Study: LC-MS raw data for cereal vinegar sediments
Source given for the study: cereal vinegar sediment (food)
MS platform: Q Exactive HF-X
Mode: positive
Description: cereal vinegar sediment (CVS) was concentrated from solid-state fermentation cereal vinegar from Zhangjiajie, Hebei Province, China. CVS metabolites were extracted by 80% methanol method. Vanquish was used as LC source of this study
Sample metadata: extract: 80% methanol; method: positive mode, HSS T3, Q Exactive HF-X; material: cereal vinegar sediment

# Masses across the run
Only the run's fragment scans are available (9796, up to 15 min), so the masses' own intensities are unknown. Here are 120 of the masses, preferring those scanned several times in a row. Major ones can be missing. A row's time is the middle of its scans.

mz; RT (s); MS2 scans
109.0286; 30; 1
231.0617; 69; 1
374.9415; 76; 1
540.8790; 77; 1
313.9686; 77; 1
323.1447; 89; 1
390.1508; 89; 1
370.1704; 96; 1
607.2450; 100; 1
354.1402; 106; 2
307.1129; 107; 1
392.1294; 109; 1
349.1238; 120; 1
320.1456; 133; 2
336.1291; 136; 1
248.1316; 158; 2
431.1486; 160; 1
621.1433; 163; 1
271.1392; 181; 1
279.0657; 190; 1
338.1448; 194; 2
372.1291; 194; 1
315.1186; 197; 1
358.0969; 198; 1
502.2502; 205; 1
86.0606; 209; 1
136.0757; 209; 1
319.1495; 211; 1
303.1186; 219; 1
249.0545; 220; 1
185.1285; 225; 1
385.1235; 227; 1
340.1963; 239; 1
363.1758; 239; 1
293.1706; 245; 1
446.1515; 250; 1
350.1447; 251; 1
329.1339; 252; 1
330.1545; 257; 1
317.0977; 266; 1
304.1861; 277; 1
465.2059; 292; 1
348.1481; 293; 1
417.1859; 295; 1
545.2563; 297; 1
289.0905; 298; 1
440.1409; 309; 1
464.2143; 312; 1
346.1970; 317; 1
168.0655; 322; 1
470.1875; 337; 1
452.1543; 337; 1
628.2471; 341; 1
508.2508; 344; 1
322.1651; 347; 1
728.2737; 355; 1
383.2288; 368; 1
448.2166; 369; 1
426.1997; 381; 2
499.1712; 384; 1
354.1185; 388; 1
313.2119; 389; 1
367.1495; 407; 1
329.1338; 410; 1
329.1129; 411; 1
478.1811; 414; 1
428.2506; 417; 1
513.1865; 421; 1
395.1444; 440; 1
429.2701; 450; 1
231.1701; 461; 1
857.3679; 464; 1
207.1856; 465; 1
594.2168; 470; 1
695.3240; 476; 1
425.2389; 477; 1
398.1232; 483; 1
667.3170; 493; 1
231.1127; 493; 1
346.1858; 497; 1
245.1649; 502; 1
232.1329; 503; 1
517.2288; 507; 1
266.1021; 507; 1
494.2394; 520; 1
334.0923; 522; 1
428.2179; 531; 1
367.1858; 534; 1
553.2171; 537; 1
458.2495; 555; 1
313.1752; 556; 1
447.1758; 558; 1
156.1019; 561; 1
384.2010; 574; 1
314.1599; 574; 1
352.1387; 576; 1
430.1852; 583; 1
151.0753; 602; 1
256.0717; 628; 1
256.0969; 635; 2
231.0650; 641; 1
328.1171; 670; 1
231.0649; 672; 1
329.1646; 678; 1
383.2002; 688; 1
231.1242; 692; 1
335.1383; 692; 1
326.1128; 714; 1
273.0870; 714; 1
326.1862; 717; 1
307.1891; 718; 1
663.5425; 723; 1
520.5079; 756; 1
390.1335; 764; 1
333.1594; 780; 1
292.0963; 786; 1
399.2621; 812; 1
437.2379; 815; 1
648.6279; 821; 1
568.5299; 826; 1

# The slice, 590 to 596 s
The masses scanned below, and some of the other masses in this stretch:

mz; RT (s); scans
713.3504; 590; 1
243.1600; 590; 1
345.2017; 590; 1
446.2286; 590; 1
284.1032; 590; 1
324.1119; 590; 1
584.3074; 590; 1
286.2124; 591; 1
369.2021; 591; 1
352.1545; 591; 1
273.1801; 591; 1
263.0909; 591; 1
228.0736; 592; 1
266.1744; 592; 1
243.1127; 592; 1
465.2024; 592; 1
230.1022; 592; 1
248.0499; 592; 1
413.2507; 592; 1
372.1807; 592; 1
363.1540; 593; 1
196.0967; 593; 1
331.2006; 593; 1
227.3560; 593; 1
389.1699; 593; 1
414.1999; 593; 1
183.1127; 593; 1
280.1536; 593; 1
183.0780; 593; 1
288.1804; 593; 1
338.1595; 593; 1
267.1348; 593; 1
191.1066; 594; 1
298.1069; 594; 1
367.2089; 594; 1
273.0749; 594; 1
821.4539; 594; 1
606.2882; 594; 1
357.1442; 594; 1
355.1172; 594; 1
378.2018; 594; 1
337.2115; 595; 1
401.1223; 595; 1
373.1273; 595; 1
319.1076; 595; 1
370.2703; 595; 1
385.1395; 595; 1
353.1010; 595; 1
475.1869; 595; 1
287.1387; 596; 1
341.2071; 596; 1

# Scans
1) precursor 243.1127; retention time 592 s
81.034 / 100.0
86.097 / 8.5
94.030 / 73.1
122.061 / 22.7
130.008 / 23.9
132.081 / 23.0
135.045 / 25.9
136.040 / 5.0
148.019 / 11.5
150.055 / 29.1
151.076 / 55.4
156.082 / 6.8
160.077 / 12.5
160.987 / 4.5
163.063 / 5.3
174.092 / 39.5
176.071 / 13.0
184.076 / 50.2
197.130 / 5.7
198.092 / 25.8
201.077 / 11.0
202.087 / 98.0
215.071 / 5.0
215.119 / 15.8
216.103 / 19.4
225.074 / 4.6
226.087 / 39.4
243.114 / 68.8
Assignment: Precursor ion composition C14H15N2O2+; no structure assigned.
Fragment ions: 81.034 C5H5O+ (C9H10N2O lost) | 94.030 C5H4NO+ (C9H11NO lost) | 122.061 C7H8NO+ (C7H7NO lost) | 132.081 C9H10N+ (C5H5NO2 lost) | 135.045 C8H7O2+ (C6H8N2 lost) | 136.040 C7H6NO2+ (C7H9N lost) | 150.055 C8H8NO2+ (C6H7N lost) | 151.076 C9H11O2+ (C5H4N2 lost) | 156.082 C11H10N+ (C3H5NO2 lost) | 160.077 C10H10NO+ (C4H5NO lost) | 174.092 C11H12NO+ (C3H3NO lost) | 176.071 C10H10NO2+ (C4H5N lost) | 184.076 C12H10NO+ (C2H5NO lost) | 198.092 C13H12NO+ (CH3NO lost) | 202.087 C12H12NO2+ (C2H3N lost) | 215.119 C13H15N2O+ (CO lost) | 216.103 C13H14NO2+ (HCN lost) | 226.087 C14H12NO2+ (NH3 lost) | 243.114 C14H15N2O2+ (precursor)

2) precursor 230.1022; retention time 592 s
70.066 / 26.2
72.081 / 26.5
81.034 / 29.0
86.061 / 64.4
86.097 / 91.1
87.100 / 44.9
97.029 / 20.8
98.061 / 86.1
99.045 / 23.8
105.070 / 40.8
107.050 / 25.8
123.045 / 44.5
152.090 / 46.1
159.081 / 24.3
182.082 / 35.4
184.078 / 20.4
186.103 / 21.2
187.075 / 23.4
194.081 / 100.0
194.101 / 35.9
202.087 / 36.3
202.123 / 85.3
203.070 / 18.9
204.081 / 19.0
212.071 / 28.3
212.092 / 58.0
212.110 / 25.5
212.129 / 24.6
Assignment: Composition C10H16NO5+; not identified further.
Fragment ions: 70.066 C4H8N+ (C6H8O5 lost) | 72.081 C4H10N+ (C6H6O5 lost) | 81.034 C5H5O+ (C5H11NO4 lost) | 86.061 C4H8NO+ (C6H8O4 lost) | 86.097 C5H12N+ (C5H4O5 lost) | 97.029 C5H5O2+ (C5H11NO3 lost) | 98.061 C5H8NO+ (C5H8O4 lost) | 99.045 C5H7O2+ (C5H9NO3 lost) | 105.070 C8H9+ (C2H7NO5 lost) | 107.050 C7H7O+ (C3H9NO4 lost) | 123.045 C7H7O2+ (C3H9NO3 lost) | 182.082 C9H12NO3+ (CH4O2 lost) | 194.081 C10H12NO3+ (2 H2O lost) | 212.092 C10H14NO4+ (H2O lost)

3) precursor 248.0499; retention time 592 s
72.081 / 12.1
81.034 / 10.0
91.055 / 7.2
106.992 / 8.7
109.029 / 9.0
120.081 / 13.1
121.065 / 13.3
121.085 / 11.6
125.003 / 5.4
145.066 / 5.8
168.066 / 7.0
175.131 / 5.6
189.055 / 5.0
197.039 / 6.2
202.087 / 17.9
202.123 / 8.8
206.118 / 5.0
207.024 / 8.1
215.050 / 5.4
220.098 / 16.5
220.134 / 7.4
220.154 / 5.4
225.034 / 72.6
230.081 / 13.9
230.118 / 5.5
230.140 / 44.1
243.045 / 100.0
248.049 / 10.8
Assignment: Probably not a sample metabolite as such: calcium adduct ion, CaC7H16N2O3S+.

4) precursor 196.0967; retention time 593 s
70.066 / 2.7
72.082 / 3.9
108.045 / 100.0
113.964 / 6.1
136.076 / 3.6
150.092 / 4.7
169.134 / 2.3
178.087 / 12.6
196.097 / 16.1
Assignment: Composition C10H14NO3+; not identified further.
Fragment ions: 108.045 C6H6NO+ (C4H8O2 lost) | 150.092 C9H12NO+ (CH2O2 lost) | 178.087 C10H12NO2+ (H2O lost) | 196.097 C10H14NO3+ (precursor)

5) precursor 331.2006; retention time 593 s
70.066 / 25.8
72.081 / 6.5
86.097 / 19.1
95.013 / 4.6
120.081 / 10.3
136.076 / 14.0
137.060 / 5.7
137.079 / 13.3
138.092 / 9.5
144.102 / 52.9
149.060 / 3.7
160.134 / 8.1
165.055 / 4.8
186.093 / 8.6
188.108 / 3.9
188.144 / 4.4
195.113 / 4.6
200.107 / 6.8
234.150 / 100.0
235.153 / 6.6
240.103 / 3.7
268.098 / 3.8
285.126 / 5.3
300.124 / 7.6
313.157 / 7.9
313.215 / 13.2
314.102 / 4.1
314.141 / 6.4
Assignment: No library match. Formula candidates: C19H27N2O3+ 0.20. Small ions: 160.134 C8H18NO2+, 144.102 C7H14NO2+, 138.092 C8H12NO+, 136.076 C8H10NO+, 120.081 C8H10N+, 86.097 C5H12N+, 72.081 C4H10N+, 70.066 C4H8N+. Often a marker: 86.097 (leucine or isoleucine immonium), 70.066 (proline immonium); isomers are possible.

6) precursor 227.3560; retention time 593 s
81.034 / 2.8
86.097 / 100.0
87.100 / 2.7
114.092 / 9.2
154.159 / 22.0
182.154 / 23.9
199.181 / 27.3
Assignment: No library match. No formula scored well.

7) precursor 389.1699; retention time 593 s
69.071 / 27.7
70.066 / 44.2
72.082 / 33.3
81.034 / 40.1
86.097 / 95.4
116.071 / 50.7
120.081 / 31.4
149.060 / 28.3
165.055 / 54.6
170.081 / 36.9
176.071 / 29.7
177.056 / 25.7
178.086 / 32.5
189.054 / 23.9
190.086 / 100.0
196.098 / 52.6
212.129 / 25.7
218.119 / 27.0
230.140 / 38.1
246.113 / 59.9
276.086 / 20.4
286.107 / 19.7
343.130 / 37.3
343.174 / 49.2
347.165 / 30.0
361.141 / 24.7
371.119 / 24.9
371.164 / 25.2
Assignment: Ion formula probably C20H25N2O6+.
Fragment ions: 69.071 C5H9+ | 70.066 C4H8N+ | 72.082 C4H10N+ | 81.034 C5H5O+ | 86.097 C5H12N+ | 116.071 C5H10NO2+ | 120.081 C8H10N+ | 149.060 C9H9O2+ | 165.055 C9H9O3+ | 170.081 C8H12NO3+ | 176.071 C10H10NO2+ | 177.056 C10H9O3+ | 178.086 C10H12NO2+ | 190.086 C11H12NO2+ (C9H13NO4 lost) | 196.098 C10H14NO3+ (C10H11NO3 lost) | 212.129 C11H18NO3+ (C9H7NO3 lost) | 218.119 C13H16NO2+ (C7H9NO4 lost) | 230.140 C11H20NO4+ (C9H5NO2 lost) | 246.113 C14H16NO3+ (C6H9NO3 lost) | 343.130 C18H19N2O5+ (C2H6O lost) | 361.141 C18H21N2O6+ (C2H4 lost)

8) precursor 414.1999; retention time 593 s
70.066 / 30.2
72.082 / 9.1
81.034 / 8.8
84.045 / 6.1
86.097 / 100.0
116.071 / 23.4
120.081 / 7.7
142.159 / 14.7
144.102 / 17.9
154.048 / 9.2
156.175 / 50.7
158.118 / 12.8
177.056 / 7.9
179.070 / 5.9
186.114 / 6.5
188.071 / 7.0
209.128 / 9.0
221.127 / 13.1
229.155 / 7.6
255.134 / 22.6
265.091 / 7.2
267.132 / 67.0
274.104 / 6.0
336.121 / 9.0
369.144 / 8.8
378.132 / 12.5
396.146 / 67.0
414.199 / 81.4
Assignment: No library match. No formula scored well. Small ions: 158.118 C8H16NO2+, 156.175 C10H22N+, 144.102 C7H14NO2+, 142.159 C9H20N+, 120.081 C8H10N+, 116.071 C5H10NO2+, 86.097 C5H12N+, 84.045 C4H6NO+, 81.034 C5H5O+, 72.082 C4H10N+. Often a marker: 86.097 (leucine or isoleucine immonium); isomers are possible.

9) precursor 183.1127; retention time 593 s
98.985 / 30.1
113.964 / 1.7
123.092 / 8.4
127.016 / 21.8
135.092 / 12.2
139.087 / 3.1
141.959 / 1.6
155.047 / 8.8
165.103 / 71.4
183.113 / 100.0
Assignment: Composition C9H15N2O2+; not identified further.
Fragment ions: 123.092 C7H11N2+ (C2H4O2 lost) | 135.092 C8H11N2+ (CH4O2 lost) | 139.087 C7H11N2O+ (C2H4O lost) | 165.103 C9H13N2O+ (H2O lost) | 183.113 C9H15N2O2+ (precursor)

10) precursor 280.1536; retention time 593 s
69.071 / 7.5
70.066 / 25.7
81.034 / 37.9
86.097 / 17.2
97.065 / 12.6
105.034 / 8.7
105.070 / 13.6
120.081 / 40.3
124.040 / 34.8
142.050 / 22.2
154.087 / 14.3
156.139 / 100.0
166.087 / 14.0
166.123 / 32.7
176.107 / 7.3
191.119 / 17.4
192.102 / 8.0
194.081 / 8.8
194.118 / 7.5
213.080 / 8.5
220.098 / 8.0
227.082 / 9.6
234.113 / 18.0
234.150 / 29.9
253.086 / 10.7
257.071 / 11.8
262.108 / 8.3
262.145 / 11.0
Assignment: Ion formula probably C15H22NO4+.
Fragment ions: 69.071 C5H9+ | 70.066 C4H8N+ | 81.034 C5H5O+ (C10H17NO3 lost) | 86.097 C5H12N+ (C10H10O4 lost) | 97.065 C6H9O+ (C9H13NO3 lost) | 105.034 C7H5O+ (C8H17NO3 lost) | 105.070 C8H9+ (C7H13NO4 lost) | 120.081 C8H10N+ (C7H12O4 lost) | 124.040 C6H6NO2+ (C9H16O2 lost) | 142.050 C6H8NO3+ (C9H14O lost) | 154.087 C8H12NO2+ (C7H10O2 lost) | 156.139 C9H18NO+ (C6H4O3 lost) | 166.087 C9H12NO2+ (C6H10O2 lost) | 166.123 C10H16NO+ (C5H6O3 lost) | 176.107 C11H14NO+ (C4H8O3 lost) | 192.102 C11H14NO2+ (C4H8O2 lost) | 194.081 C10H12NO3+ (C5H10O lost) | 194.118 C11H16NO2+ (C4H6O2 lost) | 220.098 C12H14NO3+ (C3H8O lost) | 234.113 C13H16NO3+ (C2H6O lost) | 234.150 C14H20NO2+ (CH2O2 lost) | 262.145 C15H20NO3+ (H2O lost)

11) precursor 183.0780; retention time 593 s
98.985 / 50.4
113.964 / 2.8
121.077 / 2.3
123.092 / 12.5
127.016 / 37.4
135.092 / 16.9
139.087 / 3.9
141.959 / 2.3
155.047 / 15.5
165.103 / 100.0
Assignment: Composition C6H16O4P+; not identified further.

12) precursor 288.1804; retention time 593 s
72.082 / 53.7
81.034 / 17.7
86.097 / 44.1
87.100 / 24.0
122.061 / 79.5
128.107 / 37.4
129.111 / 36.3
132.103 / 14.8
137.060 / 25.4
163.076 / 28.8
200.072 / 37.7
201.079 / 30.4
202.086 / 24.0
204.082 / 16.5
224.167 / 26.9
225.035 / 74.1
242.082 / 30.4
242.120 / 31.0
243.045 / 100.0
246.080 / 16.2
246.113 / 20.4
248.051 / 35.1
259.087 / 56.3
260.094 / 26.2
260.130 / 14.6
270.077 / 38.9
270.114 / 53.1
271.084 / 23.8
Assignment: Ion formula probably C14H26NO5+. This spectrum alone may not be enough to confirm it. Much of the strong signal is not assigned to this ion.

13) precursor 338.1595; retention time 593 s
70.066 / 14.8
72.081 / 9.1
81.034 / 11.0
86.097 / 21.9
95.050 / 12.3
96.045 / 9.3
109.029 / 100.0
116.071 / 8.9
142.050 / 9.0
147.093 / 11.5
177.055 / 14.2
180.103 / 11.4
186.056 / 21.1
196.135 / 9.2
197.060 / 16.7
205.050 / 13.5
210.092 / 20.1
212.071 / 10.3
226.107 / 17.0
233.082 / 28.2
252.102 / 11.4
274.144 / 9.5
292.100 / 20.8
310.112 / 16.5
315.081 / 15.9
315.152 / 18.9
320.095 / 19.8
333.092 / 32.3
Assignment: Composition C17H24NO6+; not identified further.
Fragment ions: 70.066 C4H8N+ | 72.081 C4H10N+ | 81.034 C5H5O+ | 86.097 C5H12N+ | 95.050 C6H7O+ | 96.045 C5H6NO+ | 109.029 C6H5O2+ | 116.071 C5H10NO2+ | 142.050 C6H8NO3+ (C11H16O3 lost) | 177.055 C10H9O3+ (C7H15NO3 lost) | 180.103 C10H14NO2+ (C7H10O4 lost) | 196.135 C11H18NO2+ (C6H6O4 lost) | 205.050 C11H9O4+ (C6H15NO2 lost) | 210.092 C14H12NO+ | 233.082 C13H13O4+ (C4H11NO2 lost) | 252.102 C16H14NO2+ | 274.144 C16H20NO3+ (CH2O2 + H2O lost)

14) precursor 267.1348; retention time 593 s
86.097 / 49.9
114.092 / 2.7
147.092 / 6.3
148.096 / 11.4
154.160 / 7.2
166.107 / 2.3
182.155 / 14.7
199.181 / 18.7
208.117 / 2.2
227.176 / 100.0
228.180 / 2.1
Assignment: Ion formula probably C13H19N2O4+. A better scan would help confirm this. Much of the strong signal is not assigned to this ion.

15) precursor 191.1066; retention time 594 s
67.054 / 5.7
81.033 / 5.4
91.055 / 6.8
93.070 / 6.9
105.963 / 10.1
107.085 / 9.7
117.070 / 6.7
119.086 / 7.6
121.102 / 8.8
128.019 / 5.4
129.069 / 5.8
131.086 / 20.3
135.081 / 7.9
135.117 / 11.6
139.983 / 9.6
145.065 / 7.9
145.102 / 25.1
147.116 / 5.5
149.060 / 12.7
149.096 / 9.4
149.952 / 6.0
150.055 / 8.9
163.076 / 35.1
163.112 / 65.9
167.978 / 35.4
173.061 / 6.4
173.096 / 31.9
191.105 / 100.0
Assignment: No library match. No formula scored well. Mass differences fit H2O to 173.096, CO to 163.112, C2H4 to 163.076, CH2O2 to 145.102. Small ions: 145.102 C11H13+, 135.117 C10H15+, 135.081 C9H11O+, 131.086 C10H11+, 121.102 C9H13+, 119.086 C9H11+, 117.070 C9H9+, 93.070 C7H9+, 91.055 C7H7+, 67.054 C5H7+.

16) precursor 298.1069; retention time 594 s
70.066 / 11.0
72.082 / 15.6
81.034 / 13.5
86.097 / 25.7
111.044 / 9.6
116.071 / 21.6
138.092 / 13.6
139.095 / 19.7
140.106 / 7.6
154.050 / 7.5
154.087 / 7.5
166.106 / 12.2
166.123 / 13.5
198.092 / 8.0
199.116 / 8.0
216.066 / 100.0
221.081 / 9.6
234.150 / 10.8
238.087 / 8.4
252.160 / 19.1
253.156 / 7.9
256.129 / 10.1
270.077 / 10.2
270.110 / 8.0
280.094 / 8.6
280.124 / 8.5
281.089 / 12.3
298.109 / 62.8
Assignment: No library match. Formula candidates: C17H16NO4+ 0.91. Top candidate: [M+H]+ of C17H15NO4. Assuming C17H16NO4+: fragment formulas: 270.077 C15H12NO4+, 238.087 C15H12NO2+, 221.081 C12H13O4+, 216.066 C12H10NO3+, 198.092 C13H12NO+, 154.050 C7H8NO3+, 116.071 C5H10NO2+, 111.044 C6H7O2+, 81.034 C5H5O+, 70.066 C4H8N+. Mass differences fit C2H4 to 270.077.

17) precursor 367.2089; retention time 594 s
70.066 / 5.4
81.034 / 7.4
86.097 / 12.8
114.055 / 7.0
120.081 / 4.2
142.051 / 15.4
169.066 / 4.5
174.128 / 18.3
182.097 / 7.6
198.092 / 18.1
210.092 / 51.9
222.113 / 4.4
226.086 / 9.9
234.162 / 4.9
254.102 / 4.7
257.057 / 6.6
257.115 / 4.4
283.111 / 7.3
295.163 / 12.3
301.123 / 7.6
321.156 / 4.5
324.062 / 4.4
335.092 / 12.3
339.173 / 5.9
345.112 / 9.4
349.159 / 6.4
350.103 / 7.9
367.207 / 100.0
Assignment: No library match. No formula scored well. Small ions: 174.128 C12H16N+, 142.051 C6H8NO3+, 120.081 C8H10N+, 114.055 C5H8NO2+, 86.097 C5H12N+, 81.034 C5H5O+, 70.066 C4H8N+. Often a marker: 86.097 (leucine or isoleucine immonium); isomers are possible.

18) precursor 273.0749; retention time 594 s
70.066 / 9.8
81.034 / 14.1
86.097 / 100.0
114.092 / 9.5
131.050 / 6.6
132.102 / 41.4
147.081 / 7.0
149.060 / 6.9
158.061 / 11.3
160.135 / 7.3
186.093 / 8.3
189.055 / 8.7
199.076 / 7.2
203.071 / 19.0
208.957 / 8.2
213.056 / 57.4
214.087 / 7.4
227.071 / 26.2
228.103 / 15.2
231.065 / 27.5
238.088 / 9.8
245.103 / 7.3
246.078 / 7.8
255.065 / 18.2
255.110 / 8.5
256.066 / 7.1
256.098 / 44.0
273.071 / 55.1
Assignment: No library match. No formula scored well. Mass differences fit H2O to 255.065, C2H2O to 231.065, CH2O2 to 227.071, C2H4O2 to 213.056. Small ions: 132.102 C6H14NO2+, 114.092 C6H12NO+, 86.097 C5H12N+, 81.034 C5H5O+, 70.066 C4H8N+. Often a marker: 86.097 (leucine or isoleucine immonium); isomers are possible.

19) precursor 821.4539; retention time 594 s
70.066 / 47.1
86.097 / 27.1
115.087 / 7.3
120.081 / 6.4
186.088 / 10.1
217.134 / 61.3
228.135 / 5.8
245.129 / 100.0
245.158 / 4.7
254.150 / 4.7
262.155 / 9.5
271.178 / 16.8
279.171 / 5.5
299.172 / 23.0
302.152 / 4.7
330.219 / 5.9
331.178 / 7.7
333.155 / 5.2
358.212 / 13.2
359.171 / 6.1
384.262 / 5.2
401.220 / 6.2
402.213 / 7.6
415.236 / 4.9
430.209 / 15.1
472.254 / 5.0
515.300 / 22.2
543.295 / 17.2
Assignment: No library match. No formula scored well. Small ions: 120.081 C8H10N+, 115.087 C5H11N2O+, 86.097 C5H12N+, 70.066 C4H8N+. Often a marker: 86.097 (leucine or isoleucine immonium), 70.066 (proline immonium); isomers are possible.

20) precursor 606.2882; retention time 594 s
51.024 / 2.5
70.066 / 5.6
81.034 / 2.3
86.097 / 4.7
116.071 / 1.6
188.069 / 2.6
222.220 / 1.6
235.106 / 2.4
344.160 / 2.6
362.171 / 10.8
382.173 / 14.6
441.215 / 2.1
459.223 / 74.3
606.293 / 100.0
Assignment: Ion C30H41N5NaO7+, likely [M+Na]+ of C30H41N5O7; structure open.
Fragment ions: 70.066 C4H8N+ | 86.097 C5H12N+ | 362.171 C16H25N3NaO5+ | 382.173 C16H24N5O6+ | 459.223 C21H32N4NaO6+ (C9H9NO lost) | 606.293 C30H41N5NaO7+ (precursor)

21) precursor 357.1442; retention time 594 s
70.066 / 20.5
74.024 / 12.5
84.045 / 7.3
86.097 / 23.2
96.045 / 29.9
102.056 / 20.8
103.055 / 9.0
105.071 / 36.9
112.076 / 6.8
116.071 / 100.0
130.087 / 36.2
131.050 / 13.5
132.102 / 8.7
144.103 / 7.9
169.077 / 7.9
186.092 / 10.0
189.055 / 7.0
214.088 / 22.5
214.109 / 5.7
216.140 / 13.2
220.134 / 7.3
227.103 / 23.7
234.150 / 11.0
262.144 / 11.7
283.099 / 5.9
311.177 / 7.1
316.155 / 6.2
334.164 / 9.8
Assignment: Ion formula probably C19H21N2O5+.
Fragment ions: 70.066 C4H8N+ | 74.024 C2H4NO2+ | 84.045 C4H6NO+ | 86.097 C5H12N+ | 96.045 C5H6NO+ | 102.056 C4H8NO2+ | 103.055 C8H7+ | 105.071 C8H9+ | 112.076 C6H10NO+ | 116.071 C5H10NO2+ | 130.087 C6H12NO2+ | 131.050 C9H7O+ | 132.102 C6H14NO2+ | 144.103 C7H14NO2+ | 169.077 C11H9N2+ (C8H12O5 lost) | 186.092 C12H12NO+ (C7H9NO4 lost) | 189.055 C11H9O3+ (C8H12N2O2 lost) | 214.088 C13H12NO2+ (C6H9NO3 lost) | 214.109 C10H16NO4+ (C9H5NO lost) | 216.140 C14H18NO+ (C5H3NO4 lost) | 220.134 C13H18NO2+ (C6H3NO3 lost) | 227.103 C10H15N2O4+ (C9H6O lost)

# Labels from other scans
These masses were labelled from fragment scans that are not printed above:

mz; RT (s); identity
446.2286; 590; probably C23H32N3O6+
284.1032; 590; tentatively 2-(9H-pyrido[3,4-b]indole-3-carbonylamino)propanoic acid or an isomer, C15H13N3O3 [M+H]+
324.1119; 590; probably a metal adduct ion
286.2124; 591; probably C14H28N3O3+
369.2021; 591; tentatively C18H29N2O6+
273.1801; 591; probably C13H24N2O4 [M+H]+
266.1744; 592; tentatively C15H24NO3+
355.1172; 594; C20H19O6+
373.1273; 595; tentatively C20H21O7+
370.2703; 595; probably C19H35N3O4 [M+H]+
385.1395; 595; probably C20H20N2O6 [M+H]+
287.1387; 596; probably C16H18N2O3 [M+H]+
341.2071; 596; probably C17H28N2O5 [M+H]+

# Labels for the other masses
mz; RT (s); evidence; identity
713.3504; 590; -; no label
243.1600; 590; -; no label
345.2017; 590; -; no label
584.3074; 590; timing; probably [M+H]+ of the molecule that gives 606.2882 (C30H41N5O7)
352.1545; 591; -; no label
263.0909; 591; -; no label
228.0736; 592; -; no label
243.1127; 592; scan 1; C14H15N2O2+
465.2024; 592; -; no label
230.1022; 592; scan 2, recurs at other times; C10H16NO5+ (perhaps background, or a peak's tail)
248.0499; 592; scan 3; probably a calcium adduct ion
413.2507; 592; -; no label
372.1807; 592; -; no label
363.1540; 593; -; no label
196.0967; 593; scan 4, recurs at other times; C10H14NO3+ (perhaps background, or a peak's tail)
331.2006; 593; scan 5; no label
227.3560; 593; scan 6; no label
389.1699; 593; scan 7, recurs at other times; tentatively C20H25N2O6+ (perhaps background, or a peak's tail)
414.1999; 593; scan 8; no label
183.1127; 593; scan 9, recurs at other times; C9H15N2O2+ (perhaps background, or a peak's tail)
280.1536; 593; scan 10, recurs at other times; tentatively C15H22NO4+ (perhaps background, or a peak's tail)
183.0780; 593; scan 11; probably C6H16O4P+
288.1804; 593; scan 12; tentatively C14H26NO5+ (the spectrum may be mixed)
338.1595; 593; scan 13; C17H24NO6+
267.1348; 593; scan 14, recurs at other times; tentatively C13H19N2O4+ (the spectrum may be mixed) (perhaps background, or a peak's tail)
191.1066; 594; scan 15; no label
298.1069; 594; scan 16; no label
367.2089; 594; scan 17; no label
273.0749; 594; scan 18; no label
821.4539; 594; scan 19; no label
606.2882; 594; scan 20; probably C30H41N5O7 [M+Na]+
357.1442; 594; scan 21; tentatively C19H21N2O5+
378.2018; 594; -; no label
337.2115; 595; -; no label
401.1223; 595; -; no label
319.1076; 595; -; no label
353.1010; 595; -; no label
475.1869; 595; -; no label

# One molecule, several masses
- At 594 s, 2 masses probably come from one molecule, C30H41N5O7: 606.2882 [M+Na]+ and 584.3074 [M+H]+.